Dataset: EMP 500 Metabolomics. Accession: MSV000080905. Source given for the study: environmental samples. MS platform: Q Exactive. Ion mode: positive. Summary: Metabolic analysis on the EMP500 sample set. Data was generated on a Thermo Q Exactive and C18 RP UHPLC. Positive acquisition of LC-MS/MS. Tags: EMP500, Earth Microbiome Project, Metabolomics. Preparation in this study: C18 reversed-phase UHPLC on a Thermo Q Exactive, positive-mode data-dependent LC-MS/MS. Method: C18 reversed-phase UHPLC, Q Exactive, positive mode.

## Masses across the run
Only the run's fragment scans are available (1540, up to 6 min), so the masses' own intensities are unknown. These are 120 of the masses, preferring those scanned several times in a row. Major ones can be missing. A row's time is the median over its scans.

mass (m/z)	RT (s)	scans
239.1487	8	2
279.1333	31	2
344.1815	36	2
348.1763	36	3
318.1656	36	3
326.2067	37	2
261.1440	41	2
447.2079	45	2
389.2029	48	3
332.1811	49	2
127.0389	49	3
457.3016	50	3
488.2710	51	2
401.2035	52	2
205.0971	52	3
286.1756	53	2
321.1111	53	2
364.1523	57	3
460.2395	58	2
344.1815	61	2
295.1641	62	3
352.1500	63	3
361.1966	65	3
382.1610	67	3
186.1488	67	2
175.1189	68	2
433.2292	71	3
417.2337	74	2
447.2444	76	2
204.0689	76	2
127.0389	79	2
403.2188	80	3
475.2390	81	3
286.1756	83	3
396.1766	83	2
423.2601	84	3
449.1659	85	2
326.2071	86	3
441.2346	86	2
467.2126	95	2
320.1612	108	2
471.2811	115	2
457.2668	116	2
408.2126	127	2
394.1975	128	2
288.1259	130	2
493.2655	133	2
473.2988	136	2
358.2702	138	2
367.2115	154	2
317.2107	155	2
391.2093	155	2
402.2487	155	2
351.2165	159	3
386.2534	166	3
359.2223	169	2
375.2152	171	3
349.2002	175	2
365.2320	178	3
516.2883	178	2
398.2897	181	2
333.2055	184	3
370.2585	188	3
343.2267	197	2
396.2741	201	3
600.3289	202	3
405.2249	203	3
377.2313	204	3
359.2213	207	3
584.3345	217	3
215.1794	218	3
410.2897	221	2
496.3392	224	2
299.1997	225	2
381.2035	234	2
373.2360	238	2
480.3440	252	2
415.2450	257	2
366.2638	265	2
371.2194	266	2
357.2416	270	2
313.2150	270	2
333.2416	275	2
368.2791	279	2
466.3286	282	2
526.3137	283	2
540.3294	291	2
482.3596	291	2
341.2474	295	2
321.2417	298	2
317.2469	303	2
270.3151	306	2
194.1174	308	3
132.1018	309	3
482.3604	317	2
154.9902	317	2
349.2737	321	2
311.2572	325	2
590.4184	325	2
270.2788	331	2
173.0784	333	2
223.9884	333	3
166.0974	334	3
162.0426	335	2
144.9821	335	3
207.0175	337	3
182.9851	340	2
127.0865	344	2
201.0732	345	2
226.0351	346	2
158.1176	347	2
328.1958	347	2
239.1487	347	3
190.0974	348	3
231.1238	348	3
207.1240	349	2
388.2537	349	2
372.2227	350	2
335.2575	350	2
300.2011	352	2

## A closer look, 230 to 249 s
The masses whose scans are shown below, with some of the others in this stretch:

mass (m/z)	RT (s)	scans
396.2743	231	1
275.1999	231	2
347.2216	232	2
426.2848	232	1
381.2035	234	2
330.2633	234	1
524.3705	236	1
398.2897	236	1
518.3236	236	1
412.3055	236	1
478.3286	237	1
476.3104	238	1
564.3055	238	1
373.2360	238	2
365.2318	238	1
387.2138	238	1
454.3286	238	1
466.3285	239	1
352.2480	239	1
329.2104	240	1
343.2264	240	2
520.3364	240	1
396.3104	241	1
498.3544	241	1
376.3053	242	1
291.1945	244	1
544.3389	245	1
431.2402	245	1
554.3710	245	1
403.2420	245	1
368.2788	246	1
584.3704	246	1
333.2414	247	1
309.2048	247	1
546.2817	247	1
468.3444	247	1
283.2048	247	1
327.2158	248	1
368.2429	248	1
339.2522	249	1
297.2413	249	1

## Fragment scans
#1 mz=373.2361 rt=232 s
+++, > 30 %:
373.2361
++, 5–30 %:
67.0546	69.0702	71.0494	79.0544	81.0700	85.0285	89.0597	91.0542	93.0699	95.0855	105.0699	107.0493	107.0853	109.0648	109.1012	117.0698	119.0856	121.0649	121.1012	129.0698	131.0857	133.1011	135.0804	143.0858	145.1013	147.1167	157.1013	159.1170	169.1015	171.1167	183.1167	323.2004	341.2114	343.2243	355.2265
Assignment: Ion formula C23H33O4+; adduct and structure open. (p = 1.00).
Assigned peaks: 373.2361 C23H33O4+ precursor; 355.2265 C23H31O3+ (loss of H2O); 341.2114 C22H29O3+ (loss of CH4O); 323.2004 C22H27O2+; 183.1167 C14H15+; 171.1167 C13H15+; 169.1015 C13H13+; 159.1170 C12H15+; 157.1013 C12H13+; 147.1167 C11H15+; 145.1013 C11H13+; 143.0858 C11H11+; 135.0804 C9H11O+; 133.1011 C10H13+; 131.0857 C10H11+; 129.0698 C10H9+; 121.1012 C9H13+; 121.0649 C8H9O+; 119.0856 C9H11+; 117.0698 C9H9+; 109.1012 C8H13+; 109.0648 C7H9O+; 107.0853 C8H11+; 107.0493 C7H7O+; 105.0699 C8H9+; 95.0855 C7H11+; 93.0699 C7H9+; 91.0542 C7H7+; 85.0285 C4H5O2+; 81.0700 C6H9+; 79.0544 C6H7+; 71.0494 C4H7O+; 69.0702 C5H9+; 67.0546 C5H7+

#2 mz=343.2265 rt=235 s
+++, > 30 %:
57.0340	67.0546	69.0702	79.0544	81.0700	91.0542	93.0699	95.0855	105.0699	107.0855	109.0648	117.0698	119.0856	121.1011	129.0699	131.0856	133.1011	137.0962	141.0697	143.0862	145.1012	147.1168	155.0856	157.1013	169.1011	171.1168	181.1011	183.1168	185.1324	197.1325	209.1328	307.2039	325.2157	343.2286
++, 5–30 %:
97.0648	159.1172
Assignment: Ion formula C22H31O3+; adduct and structure open. (p = 1.00).
Assigned peaks: 343.2286 C22H31O3+ precursor; 325.2157 C22H29O2+ (loss of H2O); 307.2039 C22H27O+ (loss of 2 H2O); 209.1328 C16H17+; 197.1325 C15H17+; 185.1324 C14H17+; 183.1168 C14H15+; 181.1011 C14H13+; 171.1168 C13H15+; 169.1011 C13H13+; 159.1172 C12H15+; 157.1013 C12H13+; 155.0856 C12H11+; 147.1168 C11H15+; 145.1012 C11H13+; 143.0862 C11H11+; 141.0697 C11H9+; 137.0962 C9H13O+; 133.1011 C10H13+; 131.0856 C10H11+; 129.0699 C10H9+; 121.1011 C9H13+; 119.0856 C9H11+; 117.0698 C9H9+; 109.0648 C7H9O+; 107.0855 C8H11+; 105.0699 C8H9+; 97.0648 C6H9O+; 95.0855 C7H11+; 93.0699 C7H9+; 91.0542 C7H7+; 81.0700 C6H9+; 79.0544 C6H7+; 69.0702 C5H9+; 67.0546 C5H7+; 57.0340 C3H5O+

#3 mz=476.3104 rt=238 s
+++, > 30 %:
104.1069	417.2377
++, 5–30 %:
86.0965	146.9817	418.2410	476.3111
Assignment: Probably LPC O-14:0, C22H48NO6P, as [M+Na]+. (p = 0.83).
Assigned peaks: 476.3111 C22H48NNaO6P+ precursor; 417.2377 C19H39NaO6P+ (loss of C3H9N); 146.9817 C2H5NaO4P+; 104.1069 C5H14NO+; 86.0965 C5H12N+

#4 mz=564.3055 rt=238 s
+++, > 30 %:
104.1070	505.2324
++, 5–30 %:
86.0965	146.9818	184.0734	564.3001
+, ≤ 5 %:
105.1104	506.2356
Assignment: Tentatively the lipid LPC 20:5 (C28H48NO7P, [M+Na]+). (p = 0.51).
Assigned peaks: 564.3001 C28H48NNaO7P+ precursor; 505.2324 C25H39NaO7P+ (loss of C3H9N); 146.9818 C2H5NaO4P+; 104.1070 C5H14NO+; 86.0965 C5H12N+

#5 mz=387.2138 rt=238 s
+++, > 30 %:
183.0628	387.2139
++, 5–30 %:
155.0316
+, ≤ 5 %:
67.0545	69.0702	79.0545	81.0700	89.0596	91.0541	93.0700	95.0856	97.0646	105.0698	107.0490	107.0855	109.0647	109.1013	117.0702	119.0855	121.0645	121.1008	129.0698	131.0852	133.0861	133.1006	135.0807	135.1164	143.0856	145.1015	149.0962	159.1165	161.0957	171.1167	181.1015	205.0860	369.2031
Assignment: Likely formula C21H32O5 ([M+Na]+, ion C21H32NaO5+). (p = 0.89).
Assigned peaks: 387.2139 C21H32NaO5+ precursor; 369.2031 C21H30NaO4+ (loss of H2O); 205.0860 C12H13O3+; 183.0628 C7H12NaO4+; 171.1167 C13H15+; 161.0957 C11H13O+; 159.1165 C12H15+; 155.0316 C5H8NaO4+; 149.0962 C10H13O+; 145.1015 C11H13+; 143.0856 C11H11+; 135.1164 C10H15+; 135.0807 C9H11O+; 133.1006 C10H13+; 131.0852 C10H11+; 129.0698 C10H9+; 121.1008 C9H13+; 121.0645 C8H9O+; 119.0855 C9H11+; 117.0702 C9H9+; 109.1013 C8H13+; 109.0647 C7H9O+; 107.0855 C8H11+; 107.0490 C7H7O+; 105.0698 C8H9+; 97.0646 C6H9O+; 95.0856 C7H11+; 93.0700 C7H9+; 91.0541 C7H7+; 81.0700 C6H9+; 79.0545 C6H7+; 69.0702 C5H9+; 67.0545 C5H7+

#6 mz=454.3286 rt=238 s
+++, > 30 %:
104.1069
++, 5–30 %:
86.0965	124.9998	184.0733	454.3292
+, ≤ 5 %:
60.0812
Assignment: Appears at about the same time as scan 3, and together they fit one molecule, C22H48NO6P, as [M+Na]+ there and [M+H]+ here. Probably LPC O-14:0, C22H48NO6P, as [M+H]+. (p = 0.81).
Assigned peaks: 454.3292 C22H49NO6P+ precursor; 184.0733 C5H15NO4P+; 124.9998 C2H6O4P+; 104.1069 C5H14NO+; 86.0965 C5H12N+

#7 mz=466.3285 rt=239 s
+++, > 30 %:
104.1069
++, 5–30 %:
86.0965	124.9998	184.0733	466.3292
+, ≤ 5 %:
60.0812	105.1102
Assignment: Tentatively the lipid LPC O-15:1 (C23H48NO6P, [M+H]+). (p = 0.67).
Assigned peaks: 466.3292 C23H49NO6P+ precursor; 184.0733 C5H15NO4P+; 124.9998 C2H6O4P+; 104.1069 C5H14NO+; 86.0965 C5H12N+; 60.0812 C3H10N+

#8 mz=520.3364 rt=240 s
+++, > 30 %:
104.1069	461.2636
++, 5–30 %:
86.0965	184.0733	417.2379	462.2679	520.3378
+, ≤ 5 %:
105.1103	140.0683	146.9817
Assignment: Likely formula C24H52NO7P ([M+Na]+, ion C24H52NNaO7P+). (p = 0.98).
Structure candidates for C24H52NO7P [M+Na]+, most likely first: 17% 1-O-(1-hydroxyhexadecyl)-glycero-3-phosphocholine, CCCCCCCCCCCCCCCC(O)OCC(O)COP(=O)([O-])OCC[N+](C)(C)C; 5% CCCCCCCCCCCCCCCCOOCC(O)COP(=O)([O-])OCC[N+](C)(C)C; 78% none of these
Assigned peaks: 520.3378 C24H52NNaO7P+ precursor; 461.2636 C21H43NaO7P+ (loss of C3H9N); 417.2379 C19H39NaO6P+; 104.1069 C5H14NO+; 86.0965 C5H12N+

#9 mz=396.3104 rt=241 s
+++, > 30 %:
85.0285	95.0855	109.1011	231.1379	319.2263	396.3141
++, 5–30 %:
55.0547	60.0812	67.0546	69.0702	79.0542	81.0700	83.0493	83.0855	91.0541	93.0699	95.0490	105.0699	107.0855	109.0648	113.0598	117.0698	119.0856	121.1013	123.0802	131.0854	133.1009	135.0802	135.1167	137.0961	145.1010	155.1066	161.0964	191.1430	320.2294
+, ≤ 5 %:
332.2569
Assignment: Tentative composition C23H42NO4+. (p = 0.85).
Assigned peaks: 396.3141 C23H42NO4+ precursor; 332.2569 C21H34NO2+; 319.2263 C20H31O3+; 191.1430 C13H19O+; 161.0964 C11H13O+; 155.1066 C9H15O2+; 145.1010 C11H13+; 137.0961 C9H13O+; 135.1167 C10H15+; 135.0802 C9H11O+; 133.1009 C10H13+; 131.0854 C10H11+; 123.0802 C8H11O+; 121.1013 C9H13+; 119.0856 C9H11+; 117.0698 C9H9+; 113.0598 C6H9O2+; 109.1011 C8H13+; 109.0648 C7H9O+; 107.0855 C8H11+; 105.0699 C8H9+; 95.0855 C7H11+; 95.0490 C6H7O+; 93.0699 C7H9+; 91.0541 C7H7+; 85.0285 C4H5O2+; 83.0855 C6H11+; 83.0493 C5H7O+; 81.0700 C6H9+; 79.0542 C6H7+; 69.0702 C5H9+; 67.0546 C5H7+; 60.0812 C3H10N+; 55.0547 C4H7+

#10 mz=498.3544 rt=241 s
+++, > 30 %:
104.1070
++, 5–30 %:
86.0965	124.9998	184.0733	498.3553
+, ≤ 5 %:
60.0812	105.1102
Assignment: Appears at about the same time as scan 8, and the two masses fit one molecule, C24H52NO7P, as [M+Na]+ there and [M+H]+ here. The ion is then C24H53NO7P+.
Assigned peaks: 498.3553 C24H53NO7P+ precursor; 184.0733 C5H15NO4P+; 124.9998 C2H6O4P+; 104.1070 C5H14NO+; 86.0965 C5H12N+

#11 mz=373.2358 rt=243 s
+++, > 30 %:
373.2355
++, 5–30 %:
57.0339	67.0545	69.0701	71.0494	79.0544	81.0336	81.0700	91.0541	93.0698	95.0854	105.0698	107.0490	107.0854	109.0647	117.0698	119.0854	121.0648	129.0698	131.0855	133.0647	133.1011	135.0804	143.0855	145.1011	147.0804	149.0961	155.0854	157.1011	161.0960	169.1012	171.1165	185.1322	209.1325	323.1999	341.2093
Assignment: Likely formula C23H32O4 ([M+H]+, ion C23H33O4+). (p = 0.77).
Structure candidates for C23H32O4 [M+H]+, most likely first: 16% Prorenoate, CC12CCC(=O)C=C1C1CC1C1C2CCC2(C)C1CCC2(O)CCC(=O)O; 6% CCC=CCC(O)C=CC=CCC=CC=CC(C=O)CC=CCCOC=O; 78% none of these
Assigned peaks: 373.2355 C23H33O4+ precursor; 341.2093 C22H29O3+ (loss of CH4O); 323.1999 C22H27O2+; 209.1325 C16H17+; 185.1322 C14H17+; 171.1165 C13H15+; 169.1012 C13H13+; 161.0960 C11H13O+; 157.1011 C12H13+; 155.0854 C12H11+; 149.0961 C10H13O+; 147.0804 C10H11O+; 145.1011 C11H13+; 143.0855 C11H11+; 135.0804 C9H11O+; 133.1011 C10H13+; 133.0647 C9H9O+; 131.0855 C10H11+; 129.0698 C10H9+; 121.0648 C8H9O+; 119.0854 C9H11+; 117.0698 C9H9+; 109.0647 C7H9O+; 107.0854 C8H11+; 107.0490 C7H7O+; 105.0698 C8H9+; 95.0854 C7H11+; 93.0698 C7H9+; 91.0541 C7H7+; 81.0700 C6H9+; 81.0336 C5H5O+; 79.0544 C6H7+; 71.0494 C4H7O+; 69.0701 C5H9+; 67.0545 C5H7+; 57.0339 C3H5O+

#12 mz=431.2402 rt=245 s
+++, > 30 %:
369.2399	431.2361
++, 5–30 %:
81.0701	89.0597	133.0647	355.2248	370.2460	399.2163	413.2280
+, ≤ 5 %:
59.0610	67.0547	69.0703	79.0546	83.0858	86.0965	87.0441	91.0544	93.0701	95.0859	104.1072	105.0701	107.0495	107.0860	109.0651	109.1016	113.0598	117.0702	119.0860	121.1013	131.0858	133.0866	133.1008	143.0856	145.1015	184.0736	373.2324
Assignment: Formula candidates: C23H36NaO6+ 0.71; C18H40O9P+ 0.09. Top candidate: [M+Na]+ of C23H36O6. Assuming C23H36NaO6+: assigned product ions: 413.2280 C23H34NaO5+, 399.2163 C22H32NaO5+, 369.2399 C22H34NaO3+, 133.0647 C9H9O+, 131.0858 C10H11+, 119.0860 C9H11+, 109.1016 C8H13+, 107.0495 C7H7O+, 105.0701 C8H9+, 95.0859 C7H11+, 93.0701 C7H9+, 91.0544 C7H7+, 81.0701 C6H9+, 79.0546 C6H7+, 67.0547 C5H7+. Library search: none.

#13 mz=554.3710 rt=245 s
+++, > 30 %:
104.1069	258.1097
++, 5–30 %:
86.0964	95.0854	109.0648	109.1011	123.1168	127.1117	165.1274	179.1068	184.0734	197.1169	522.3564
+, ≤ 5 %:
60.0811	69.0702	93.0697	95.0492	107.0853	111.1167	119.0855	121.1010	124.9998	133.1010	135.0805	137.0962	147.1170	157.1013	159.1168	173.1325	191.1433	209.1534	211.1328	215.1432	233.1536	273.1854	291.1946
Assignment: By mass alone: 165.1274 C11H17O+, 123.1168 C9H15+, 109.1011 C8H13+, 109.0648 C7H9O+, 104.1069 C5H14NO+, 95.0854 C7H11+, 86.0964 C5H12N+. No confident formula. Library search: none.

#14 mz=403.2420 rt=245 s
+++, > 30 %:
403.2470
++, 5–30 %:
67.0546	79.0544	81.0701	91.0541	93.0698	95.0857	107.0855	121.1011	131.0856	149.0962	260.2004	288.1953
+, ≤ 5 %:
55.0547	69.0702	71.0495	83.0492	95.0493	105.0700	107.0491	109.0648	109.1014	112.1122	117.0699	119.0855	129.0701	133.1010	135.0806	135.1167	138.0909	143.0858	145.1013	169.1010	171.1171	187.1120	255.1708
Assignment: Likely formula C22H36O5 ([M+Na]+, ion C22H36NaO5+). (p = 0.93).
Structure candidates for C22H36O5 [M+Na]+, most likely first: 10% Limaprost, CCCCC(C)CC(O)C=CC1C(O)CC(=O)C1CCCCC=CC(=O)O; 5% Dihomo-PGI2, CCCCCC(O)C=CC1C(O)CC2OC(=CCCCCCC(=O)O)CC21; 5% CCC=CCC=CCC(O)C=CC1C(O)CC(O)C1CCCCCC(=O)O; 4% CC(=O)OC1C(O)C(C)=C(CCC(C)CC(=O)O)C2(C)CCCC(C)(C)C12; 76% none of these
Assigned peaks: 403.2470 C22H36NaO5+ precursor; 255.1708 C16H24NaO+; 187.1120 C13H15O+; 171.1171 C13H15+; 169.1010 C13H13+; 149.0962 C10H13O+; 145.1013 C11H13+; 143.0858 C11H11+; 135.1167 C10H15+; 135.0806 C9H11O+; 133.1010 C10H13+; 131.0856 C10H11+; 129.0701 C10H9+; 121.1011 C9H13+; 119.0855 C9H11+; 117.0699 C9H9+; 109.1014 C8H13+; 109.0648 C7H9O+; 107.0855 C8H11+; 107.0491 C7H7O+; 105.0700 C8H9+; 95.0857 C7H11+; 95.0493 C6H7O+; 93.0698 C7H9+; 91.0541 C7H7+; 83.0492 C5H7O+; 81.0701 C6H9+; 79.0544 C6H7+; 71.0495 C4H7O+; 69.0702 C5H9+; 67.0546 C5H7+; 55.0547 C4H7+

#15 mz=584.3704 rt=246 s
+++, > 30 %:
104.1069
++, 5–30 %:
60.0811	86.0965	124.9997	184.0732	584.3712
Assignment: Tentative composition C31H55NO7P+. (p = 0.78). Class: Glycerophospholipids.
Assigned peaks: 584.3712 C31H55NO7P+ precursor; 184.0732 C5H15NO4P+; 124.9997 C2H6O4P+; 104.1069 C5H14NO+; 86.0965 C5H12N+; 60.0811 C3H10N+

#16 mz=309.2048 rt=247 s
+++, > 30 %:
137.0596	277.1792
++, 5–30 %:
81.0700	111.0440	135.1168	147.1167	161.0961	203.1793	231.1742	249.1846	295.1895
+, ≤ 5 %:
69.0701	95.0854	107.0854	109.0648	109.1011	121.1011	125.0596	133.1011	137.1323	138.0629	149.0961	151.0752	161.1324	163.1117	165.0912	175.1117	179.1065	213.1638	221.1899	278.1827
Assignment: Likely formula C18H28O4 ([M+H]+, ion C18H29O4+). (p = 0.80).
Assigned peaks: 295.1895 C17H27O4+ (loss of CH2); 277.1792 C17H25O3+ (loss of CH4O); 249.1846 C16H25O2+ (loss of C2H4O2); 231.1742 C16H23O+ (loss of C2H6O3); 203.1793 C15H23+; 175.1117 C12H15O+; 161.0961 C11H13O+; 147.1167 C11H15+; 137.0596 C8H9O2+; 135.1168 C10H15+; 111.0440 C6H7O2+; 81.0700 C6H9+

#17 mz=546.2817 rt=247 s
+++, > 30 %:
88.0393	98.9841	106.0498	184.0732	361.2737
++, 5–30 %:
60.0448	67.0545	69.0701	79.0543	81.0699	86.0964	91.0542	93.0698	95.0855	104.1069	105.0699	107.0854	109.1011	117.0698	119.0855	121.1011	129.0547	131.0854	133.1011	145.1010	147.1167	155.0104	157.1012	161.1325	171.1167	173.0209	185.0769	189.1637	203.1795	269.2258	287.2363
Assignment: Tentatively the lipid LPS 20:4 (C26H44NO9P, [M+H]+). (p = 0.62).
Assigned peaks: 361.2737 C23H37O3+; 287.2363 C20H31O+; 269.2258 C20H29+; 203.1795 C15H23+; 189.1637 C14H21+; 184.0732 C5H15NO4P+; 173.0209 C3H10O6P+; 171.1167 C13H15+; 161.1325 C12H17+; 157.1012 C12H13+; 155.0104 C3H8O5P+; 147.1167 C11H15+; 145.1010 C11H13+; 133.1011 C10H13+; 131.0854 C10H11+; 129.0547 C6H9O3+; 121.1011 C9H13+; 119.0855 C9H11+; 117.0698 C9H9+; 109.1011 C8H13+; 107.0854 C8H11+; 106.0498 C3H8NO3+; 105.0699 C8H9+; 104.1069 C5H14NO+; 98.9841 H4O4P+; 95.0855 C7H11+; 93.0698 C7H9+; 91.0542 C7H7+; 88.0393 C3H6NO2+; 86.0964 C5H12N+; 81.0699 C6H9+; 79.0543 C6H7+; 69.0701 C5H9+; 67.0545 C5H7+; 60.0448 C2H6NO+

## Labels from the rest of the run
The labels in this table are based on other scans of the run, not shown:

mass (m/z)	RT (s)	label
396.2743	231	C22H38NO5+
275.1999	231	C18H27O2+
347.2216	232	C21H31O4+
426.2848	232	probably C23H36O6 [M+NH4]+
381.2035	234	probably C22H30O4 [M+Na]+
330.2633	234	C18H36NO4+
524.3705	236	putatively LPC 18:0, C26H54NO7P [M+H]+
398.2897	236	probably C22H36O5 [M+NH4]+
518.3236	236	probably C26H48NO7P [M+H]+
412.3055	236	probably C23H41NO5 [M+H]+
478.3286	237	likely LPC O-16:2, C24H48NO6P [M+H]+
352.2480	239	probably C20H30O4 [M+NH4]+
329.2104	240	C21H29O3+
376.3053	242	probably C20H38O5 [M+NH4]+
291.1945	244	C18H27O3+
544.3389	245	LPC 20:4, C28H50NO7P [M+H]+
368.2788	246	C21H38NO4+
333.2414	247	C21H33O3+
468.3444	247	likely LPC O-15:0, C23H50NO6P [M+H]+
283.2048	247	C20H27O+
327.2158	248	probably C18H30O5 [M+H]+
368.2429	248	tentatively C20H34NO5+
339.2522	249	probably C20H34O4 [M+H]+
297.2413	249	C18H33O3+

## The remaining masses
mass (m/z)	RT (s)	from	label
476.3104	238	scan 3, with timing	probably [M+Na]+ of the molecule that gives 454.3286 (likely LPC O-14:0)
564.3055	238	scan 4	tentatively LPC 20:5, C28H48NO7P [M+Na]+
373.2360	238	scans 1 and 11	probably C23H32O4 [M+H]+
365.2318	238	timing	probably [M+H]+ of the molecule that gives 387.2138 (C21H32O5)
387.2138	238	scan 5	probably C21H32O5 [M+Na]+
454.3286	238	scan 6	likely LPC O-14:0, C22H48NO6P [M+H]+
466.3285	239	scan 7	tentatively LPC O-15:1, C23H48NO6P [M+H]+
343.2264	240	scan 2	C22H31O3+
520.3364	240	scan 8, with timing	probably [M+Na]+ of the molecule that gives 498.3544 (C24H52NO7P)
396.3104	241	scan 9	tentatively C23H42NO4+
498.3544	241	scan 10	probably C24H52NO7P [M+H]+
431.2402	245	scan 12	unknown
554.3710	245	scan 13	unknown
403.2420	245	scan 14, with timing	probably C22H36O5 [M+Na]+, though it may just be [M+2Na-H]+ of the molecule that gives 376.3053 (C20H38O5)
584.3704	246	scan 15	tentatively C31H55NO7P+
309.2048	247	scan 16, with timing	probably [M+H-H2O]+ of the molecule that gives 327.2158 (C18H30O5)
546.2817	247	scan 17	tentatively LPS 20:4, C26H44NO9P [M+H]+

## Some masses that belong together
- At 238 s, 2 masses probably come from one molecule, C21H32O5: 387.2138 [M+Na]+ and 365.2318 [M+H]+.
- At 238 s, 2 masses probably come from one molecule, likely LPC O-14:0 (C22H48NO6P): 454.3286 [M+H]+ and 476.3104 [M+Na]+.
- At 241 s, 2 masses probably come from one molecule, C24H52NO7P: 498.3544 [M+H]+ and 520.3364 [M+Na]+.
- At 248 s, 2 masses probably come from one molecule, C18H30O5: 327.2158 [M+H]+ and 309.2048 [M+H-H2O]+.